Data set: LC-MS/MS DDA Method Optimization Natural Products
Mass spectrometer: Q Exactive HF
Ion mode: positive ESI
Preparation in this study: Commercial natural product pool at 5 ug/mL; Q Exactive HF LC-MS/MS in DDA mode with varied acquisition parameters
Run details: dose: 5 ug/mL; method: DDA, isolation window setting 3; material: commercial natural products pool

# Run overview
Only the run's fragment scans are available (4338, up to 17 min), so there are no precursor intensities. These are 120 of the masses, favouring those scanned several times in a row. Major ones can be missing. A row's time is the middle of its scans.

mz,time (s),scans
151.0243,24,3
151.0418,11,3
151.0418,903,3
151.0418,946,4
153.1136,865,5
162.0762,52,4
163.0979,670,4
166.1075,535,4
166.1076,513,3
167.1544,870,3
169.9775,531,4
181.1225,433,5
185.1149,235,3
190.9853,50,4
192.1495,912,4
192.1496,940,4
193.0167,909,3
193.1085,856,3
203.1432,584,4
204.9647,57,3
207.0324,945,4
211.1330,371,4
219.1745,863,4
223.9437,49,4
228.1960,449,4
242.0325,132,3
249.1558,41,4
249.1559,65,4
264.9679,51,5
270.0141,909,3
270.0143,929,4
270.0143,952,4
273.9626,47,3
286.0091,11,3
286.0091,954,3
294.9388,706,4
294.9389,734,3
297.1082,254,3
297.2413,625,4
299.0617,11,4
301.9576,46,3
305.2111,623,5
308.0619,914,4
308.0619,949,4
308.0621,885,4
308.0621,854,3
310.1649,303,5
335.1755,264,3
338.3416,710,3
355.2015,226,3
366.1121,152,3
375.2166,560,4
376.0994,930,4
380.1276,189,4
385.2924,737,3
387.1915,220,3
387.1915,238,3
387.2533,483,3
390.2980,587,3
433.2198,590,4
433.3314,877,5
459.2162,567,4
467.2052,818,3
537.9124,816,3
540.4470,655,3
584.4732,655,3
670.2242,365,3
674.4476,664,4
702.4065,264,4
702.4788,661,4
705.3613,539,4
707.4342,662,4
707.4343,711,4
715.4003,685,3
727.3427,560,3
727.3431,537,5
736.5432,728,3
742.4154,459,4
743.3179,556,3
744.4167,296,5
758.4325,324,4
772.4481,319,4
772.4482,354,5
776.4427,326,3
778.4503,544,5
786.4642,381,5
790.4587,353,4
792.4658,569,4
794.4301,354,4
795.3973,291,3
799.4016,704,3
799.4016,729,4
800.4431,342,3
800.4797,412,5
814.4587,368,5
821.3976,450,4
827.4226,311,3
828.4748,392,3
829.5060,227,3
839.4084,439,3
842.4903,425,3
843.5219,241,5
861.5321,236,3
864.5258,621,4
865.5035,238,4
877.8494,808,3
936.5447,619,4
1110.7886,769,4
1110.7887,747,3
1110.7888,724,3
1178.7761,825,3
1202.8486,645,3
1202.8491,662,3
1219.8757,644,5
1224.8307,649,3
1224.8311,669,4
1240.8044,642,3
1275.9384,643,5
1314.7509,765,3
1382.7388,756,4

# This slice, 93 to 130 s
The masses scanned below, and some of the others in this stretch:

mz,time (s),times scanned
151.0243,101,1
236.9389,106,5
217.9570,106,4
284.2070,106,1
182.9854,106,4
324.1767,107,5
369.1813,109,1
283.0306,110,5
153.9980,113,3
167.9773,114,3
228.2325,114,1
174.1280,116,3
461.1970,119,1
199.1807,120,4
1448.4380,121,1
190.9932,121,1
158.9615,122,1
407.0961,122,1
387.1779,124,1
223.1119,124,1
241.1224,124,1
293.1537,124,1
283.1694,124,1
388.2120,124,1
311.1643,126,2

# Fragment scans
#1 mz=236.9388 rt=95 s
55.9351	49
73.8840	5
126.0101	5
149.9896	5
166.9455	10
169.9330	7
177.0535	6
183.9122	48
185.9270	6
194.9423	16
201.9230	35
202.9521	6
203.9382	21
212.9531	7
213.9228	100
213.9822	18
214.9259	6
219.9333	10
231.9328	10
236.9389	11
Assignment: Reads as inorganic or metal-containing ion.

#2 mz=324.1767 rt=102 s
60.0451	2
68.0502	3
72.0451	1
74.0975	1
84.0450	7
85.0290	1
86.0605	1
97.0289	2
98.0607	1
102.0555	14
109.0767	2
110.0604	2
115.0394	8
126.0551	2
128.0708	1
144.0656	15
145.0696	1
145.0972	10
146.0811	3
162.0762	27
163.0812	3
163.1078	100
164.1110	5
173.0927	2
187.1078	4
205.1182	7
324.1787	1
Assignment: C12H26N3O7+; most likely C12H25N3O7 as [M+H]+. No structure assigned. Class: Organooxygen compounds.
Assigned peaks:
  324.1787 precursor
  205.1182 C8H17N2O4+
  163.1078 C6H15N2O3+
  162.0762 C6H12NO4+
  145.0972 C6H13N2O2+
  144.0656 C6H10NO3+
  115.0394 C5H7O3+
  102.0555 C4H8NO2+
  84.0450 C4H6NO+
Candidates for C12H25N3O7 [M+H]+, with the chance of each:
  4-O-(6-Amino-6-deoxy-glucopyranosyl)-2-deoxy-streptamine, NCC1OC(OC2C(N)CC(N)C(O)C2O)C(O)C(O)C1O (27%)
  Paromamine, NC1CC(N)C(OC2OC(CO)C(O)C(O)C2N)C(O)C1O (21%)
  Tobramycin, fragment AB or degraded, NC1CC(N)C(OC2OC(CO)C(O)C(N)C2O)C(O)C1O (10%)
  other (42%)

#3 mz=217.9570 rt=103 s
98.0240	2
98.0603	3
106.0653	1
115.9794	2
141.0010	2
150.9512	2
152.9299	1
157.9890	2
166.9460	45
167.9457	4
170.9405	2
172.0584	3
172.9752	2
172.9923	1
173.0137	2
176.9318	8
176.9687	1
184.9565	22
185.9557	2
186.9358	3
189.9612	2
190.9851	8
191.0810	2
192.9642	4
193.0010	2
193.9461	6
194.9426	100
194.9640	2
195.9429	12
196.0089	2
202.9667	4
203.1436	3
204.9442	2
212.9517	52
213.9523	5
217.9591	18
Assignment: Reads as inorganic or metal-containing ion.

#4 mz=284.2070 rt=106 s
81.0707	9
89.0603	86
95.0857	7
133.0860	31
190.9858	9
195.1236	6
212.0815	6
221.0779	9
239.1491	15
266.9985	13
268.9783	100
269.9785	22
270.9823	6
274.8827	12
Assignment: Ion formula C12H30NO6+; adduct and structure open. This scan alone may not settle the call. Some main peaks are unassigned, so the spectrum may be mixed.

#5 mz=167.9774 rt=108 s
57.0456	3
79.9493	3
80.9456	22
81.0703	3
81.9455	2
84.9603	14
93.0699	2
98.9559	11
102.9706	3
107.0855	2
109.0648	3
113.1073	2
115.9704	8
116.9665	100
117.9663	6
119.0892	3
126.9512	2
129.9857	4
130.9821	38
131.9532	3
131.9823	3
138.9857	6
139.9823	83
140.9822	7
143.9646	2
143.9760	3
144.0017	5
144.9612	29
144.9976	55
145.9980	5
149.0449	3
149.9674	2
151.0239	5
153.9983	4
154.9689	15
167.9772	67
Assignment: Reads as inorganic or metal-containing ion.

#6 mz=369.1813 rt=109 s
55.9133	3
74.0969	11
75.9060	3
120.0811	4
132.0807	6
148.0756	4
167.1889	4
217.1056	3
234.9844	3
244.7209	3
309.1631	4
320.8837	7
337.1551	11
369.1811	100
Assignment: Tentative composition C21H25N2O4+.
Assigned peaks:
  369.1811 precursor
  337.1551 C20H21N2O3+ (loss of CH4O)
  148.0756 C9H10NO+
  132.0807 C9H10N+
  120.0811 C8H10N+
  74.0969 C4H12N+
Candidates for C21H24N2O4 [M+H]+, with the chance of each:
  Baloxine, COC(=O)C1=C2Nc3ccccc3C23CCN2CC(=O)CC(C(C)O)(C1)C23 (11%)
  COC(=O)C1=C2Nc3ccccc3C23CCN2CCCC(C(=O)OC)(C1)C23 (4%)
  other (85%)

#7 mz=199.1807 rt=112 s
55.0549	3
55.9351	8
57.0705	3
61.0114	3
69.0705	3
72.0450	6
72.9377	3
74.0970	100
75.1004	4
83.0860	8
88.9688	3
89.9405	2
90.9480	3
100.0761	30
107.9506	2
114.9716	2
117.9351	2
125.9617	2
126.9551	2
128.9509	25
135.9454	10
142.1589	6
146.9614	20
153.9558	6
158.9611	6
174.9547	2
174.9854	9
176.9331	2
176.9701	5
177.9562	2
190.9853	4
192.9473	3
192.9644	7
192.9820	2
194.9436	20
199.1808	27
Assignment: C11H23N2O+; most likely C11H22N2O as [M+H]+. No structure assigned.
Assigned peaks:
  199.1808 precursor
  142.1589 C9H20N+ (loss of C2H3NO)
  100.0761 C5H10NO+ (loss of C6H13N)
  83.0860 C6H11+
  74.0970 C4H12N+
  72.0450 C3H6NO+
Candidates for C11H22N2O [M+H]+, with the chance of each:
  3-cyclohexyl-1,1-diethylurea, CCN(CC)C(=O)NC1CCCCC1 (45%)
  other (55%)

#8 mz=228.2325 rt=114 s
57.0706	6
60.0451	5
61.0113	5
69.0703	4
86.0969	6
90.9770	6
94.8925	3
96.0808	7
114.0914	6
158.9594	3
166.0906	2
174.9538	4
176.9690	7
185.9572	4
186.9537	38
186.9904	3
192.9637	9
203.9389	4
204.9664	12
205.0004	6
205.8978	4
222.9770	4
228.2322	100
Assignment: Tentative composition C14H30NO+. This scan alone may not settle the call.

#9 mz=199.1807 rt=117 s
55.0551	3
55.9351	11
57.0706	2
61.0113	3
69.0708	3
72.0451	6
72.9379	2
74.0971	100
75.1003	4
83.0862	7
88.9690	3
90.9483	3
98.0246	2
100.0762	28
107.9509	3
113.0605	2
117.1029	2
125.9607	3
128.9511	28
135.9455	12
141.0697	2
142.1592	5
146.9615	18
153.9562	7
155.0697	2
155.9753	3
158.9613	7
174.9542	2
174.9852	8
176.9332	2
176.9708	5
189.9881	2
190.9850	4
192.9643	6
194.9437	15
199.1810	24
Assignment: C11H23N2O+; most likely C11H22N2O as [M+H]+. No structure assigned. Class: Organic carbonic acids and derivatives.
Assigned peaks:
  199.1810 precursor
  142.1592 C9H20N+ (loss of C2H3NO)
  100.0762 C5H10NO+ (loss of C6H13N)
  83.0862 C6H11+
  74.0971 C4H12N+
  72.0451 C3H6NO+
Candidates for C11H22N2O [M+H]+, with the chance of each:
  3-cyclohexyl-1,1-diethylurea, CCN(CC)C(=O)NC1CCCCC1 (45%)
  other (55%)

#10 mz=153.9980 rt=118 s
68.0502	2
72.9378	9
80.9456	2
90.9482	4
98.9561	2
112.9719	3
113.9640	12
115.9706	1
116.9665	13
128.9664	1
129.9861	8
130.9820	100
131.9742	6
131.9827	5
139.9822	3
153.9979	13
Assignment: Reads as inorganic or metal-containing ion.

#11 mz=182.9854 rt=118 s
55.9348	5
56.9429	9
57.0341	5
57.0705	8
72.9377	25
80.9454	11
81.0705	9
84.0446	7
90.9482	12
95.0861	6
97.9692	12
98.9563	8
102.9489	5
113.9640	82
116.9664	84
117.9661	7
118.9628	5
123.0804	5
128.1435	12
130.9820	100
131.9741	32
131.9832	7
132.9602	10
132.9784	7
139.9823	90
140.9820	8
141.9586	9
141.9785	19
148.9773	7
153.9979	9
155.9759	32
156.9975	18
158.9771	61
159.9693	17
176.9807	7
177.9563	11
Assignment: Reads as inorganic or metal-containing ion.

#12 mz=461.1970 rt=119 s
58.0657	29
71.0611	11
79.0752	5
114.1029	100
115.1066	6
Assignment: Small ions: 114.1029 C5H12N3+, 58.0657 C3H8N+. Ranked ion formulas (unconfirmed): C29H25N4O2+, score 0.15.

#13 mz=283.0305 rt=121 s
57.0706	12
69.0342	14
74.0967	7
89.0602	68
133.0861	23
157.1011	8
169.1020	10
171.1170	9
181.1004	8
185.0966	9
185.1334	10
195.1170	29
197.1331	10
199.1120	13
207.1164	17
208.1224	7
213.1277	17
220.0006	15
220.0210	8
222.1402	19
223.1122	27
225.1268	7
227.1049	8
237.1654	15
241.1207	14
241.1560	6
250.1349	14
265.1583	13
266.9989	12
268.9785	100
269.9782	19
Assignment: Reads as inorganic or metal-containing ion. This scan alone may not settle the call.

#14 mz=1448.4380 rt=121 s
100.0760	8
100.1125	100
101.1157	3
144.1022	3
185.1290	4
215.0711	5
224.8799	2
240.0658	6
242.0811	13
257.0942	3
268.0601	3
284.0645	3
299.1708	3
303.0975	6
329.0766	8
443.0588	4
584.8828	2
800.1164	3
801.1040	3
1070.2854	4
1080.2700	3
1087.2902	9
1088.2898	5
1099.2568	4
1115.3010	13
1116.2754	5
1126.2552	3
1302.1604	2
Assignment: C66H76Cl2N9O24+; most likely C66H75Cl2N9O24 as [M+H]+. No structure assigned.
Assigned peaks:
  185.1290 C9H17N2O2+
  100.1125 C6H14N+
  100.0760 C5H10NO+
Candidates for C66H75Cl2N9O24 [M+H]+, with the chance of each:
  chloroorienticin B, CNC(CC(C)C)C(=O)NC1C(O)=NC(CC(N)=O)C(O)=NC2C(O)=NC3C(O)=NC(C(O)=NC(C(=O)O)c4cc(O)cc(O)c4-c4cc3ccc4O)C(OC3CC(C)(N)C(O)C(C)O3)c3ccc(c(Cl)c3)Oc3cc2cc(c3OC2OC(CO)C(O)C(O)C2O)Oc2ccc(cc2Cl)C1O (10%)
  CNC(CC(C)C)C(=O)NC1C(=O)NC(CC(N)=O)C(=O)NC2C(=O)NC3C(=O)NC(C(=O)NC(C(=O)O)c4cc(O)cc(O)c4-c4cc3ccc4O)C(O)c3ccc(c(Cl)c3)Oc3cc2cc(c3OC2OC(CO)C(O)C(O)C2OC2CC(C)(N)C(C)C(O)O2)Oc2ccc(cc2Cl)C1O (6%)
  CNC(CC(C)C)C(=O)NC1C(=O)NC(CC(N)=O)C(=O)NC2C(=O)NC3C(=O)NC(C(=O)NC(C(=O)O)c4cc(O)cc(O)c4-c4cc3ccc4O)C(O)c3ccc(c(Cl)c3)Oc3cc2cc(c3OC2OC(CO)C(O)C(O)C2OC2OC(C)C(C)(N)CC2O)Oc2ccc(cc2Cl)C1O (5%)
  CNC(CC(C)C)C(=O)NC1C(=O)NC(C(N)=O)CC(=O)NC2C(=O)NC3C(=O)NC(C(=O)NC(C(=O)O)c4cc(O)cc(O)c4-c4cc3ccc4O)C(O)c3ccc(c(Cl)c3)Oc3cc2cc(c3OC2OC(CO)C(O)C(O)C2OC2CC(C)(N)C(O)C(C)O2)Oc2ccc(cc2Cl)C1O (5%)
  other (74%)

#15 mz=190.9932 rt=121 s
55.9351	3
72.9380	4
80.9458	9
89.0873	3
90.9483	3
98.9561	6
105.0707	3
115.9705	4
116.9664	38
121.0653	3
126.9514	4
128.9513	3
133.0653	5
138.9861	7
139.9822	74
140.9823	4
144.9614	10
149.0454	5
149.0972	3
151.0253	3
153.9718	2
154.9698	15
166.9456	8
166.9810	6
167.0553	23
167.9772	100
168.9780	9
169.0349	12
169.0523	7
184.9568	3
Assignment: Reads as inorganic or metal-containing ion.

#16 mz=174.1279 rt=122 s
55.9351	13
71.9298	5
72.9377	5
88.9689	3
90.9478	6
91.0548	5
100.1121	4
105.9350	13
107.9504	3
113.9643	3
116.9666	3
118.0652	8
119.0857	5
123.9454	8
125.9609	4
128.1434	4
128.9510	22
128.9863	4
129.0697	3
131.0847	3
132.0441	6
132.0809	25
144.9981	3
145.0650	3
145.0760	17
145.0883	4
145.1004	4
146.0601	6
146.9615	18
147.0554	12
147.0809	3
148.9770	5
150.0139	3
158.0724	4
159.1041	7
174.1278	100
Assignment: Tentative composition C12H16N+.

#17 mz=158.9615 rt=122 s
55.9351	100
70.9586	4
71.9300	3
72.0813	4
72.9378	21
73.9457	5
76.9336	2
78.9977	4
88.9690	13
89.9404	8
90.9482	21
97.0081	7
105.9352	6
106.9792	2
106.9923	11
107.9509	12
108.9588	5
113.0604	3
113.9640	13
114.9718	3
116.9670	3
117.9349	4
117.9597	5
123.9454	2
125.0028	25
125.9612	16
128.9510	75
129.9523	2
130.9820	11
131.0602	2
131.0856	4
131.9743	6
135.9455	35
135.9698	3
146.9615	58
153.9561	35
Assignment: Reads as salt cluster ion.

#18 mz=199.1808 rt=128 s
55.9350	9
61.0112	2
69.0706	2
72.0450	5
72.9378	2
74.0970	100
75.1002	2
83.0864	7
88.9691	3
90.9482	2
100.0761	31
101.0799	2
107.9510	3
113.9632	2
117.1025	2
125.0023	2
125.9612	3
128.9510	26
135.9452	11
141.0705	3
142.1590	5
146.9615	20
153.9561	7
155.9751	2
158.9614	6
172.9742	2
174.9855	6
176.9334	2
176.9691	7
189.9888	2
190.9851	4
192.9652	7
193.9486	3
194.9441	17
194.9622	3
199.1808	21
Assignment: C11H23N2O+; most likely C11H22N2O as [M+H]+. No structure assigned.
Assigned peaks:
  199.1808 precursor
  142.1590 C9H20N+ (loss of C2H3NO)
  100.0761 C5H10NO+ (loss of C6H13N)
  83.0864 C6H11+
  74.0970 C4H12N+
  72.0450 C3H6NO+
Candidates for C11H22N2O [M+H]+, with the chance of each:
  3-cyclohexyl-1,1-diethylurea, CCN(CC)C(=O)NC1CCCCC1 (45%)
  other (55%)

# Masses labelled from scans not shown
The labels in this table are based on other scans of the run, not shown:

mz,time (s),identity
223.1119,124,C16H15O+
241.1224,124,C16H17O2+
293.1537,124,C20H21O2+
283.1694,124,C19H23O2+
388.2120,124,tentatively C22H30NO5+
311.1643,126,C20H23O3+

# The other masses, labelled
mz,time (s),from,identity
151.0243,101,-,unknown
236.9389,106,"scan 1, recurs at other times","probably an inorganic or metal-containing ion (perhaps background, or a peak's tail)"
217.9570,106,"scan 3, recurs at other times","probably an inorganic or metal-containing ion (perhaps background, or a peak's tail)"
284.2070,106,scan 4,"probably C12H30NO6+ (the spectrum may be mixed), in a PEG-type series, so probably a contaminant"
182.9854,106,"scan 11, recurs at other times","probably an inorganic or metal-containing ion (perhaps background, or a peak's tail)"
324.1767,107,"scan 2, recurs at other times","probably C12H25N3O7 [M+H]+ (perhaps background, or a peak's tail)"
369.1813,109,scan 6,tentatively C21H25N2O4+
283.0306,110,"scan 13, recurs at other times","probably an inorganic or metal-containing ion (perhaps background, or a peak's tail)"
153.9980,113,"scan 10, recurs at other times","probably an inorganic or metal-containing ion (perhaps background, or a peak's tail)"
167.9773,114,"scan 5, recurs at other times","probably an inorganic or metal-containing ion (perhaps background, or a peak's tail)"
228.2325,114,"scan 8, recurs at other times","tentatively C14H30NO+ (perhaps background, or a peak's tail)"
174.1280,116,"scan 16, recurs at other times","tentatively C12H16N+ (perhaps background, or a peak's tail)"
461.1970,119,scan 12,unknown
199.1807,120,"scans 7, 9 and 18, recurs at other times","probably C11H22N2O [M+H]+ (perhaps background, or a peak's tail)"
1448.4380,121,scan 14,probably C66H75Cl2N9O24 [M+H]+
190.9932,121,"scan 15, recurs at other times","probably an inorganic or metal-containing ion (perhaps background, or a peak's tail)"
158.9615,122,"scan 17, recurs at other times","probably a salt cluster ion (perhaps background, or a peak's tail)"
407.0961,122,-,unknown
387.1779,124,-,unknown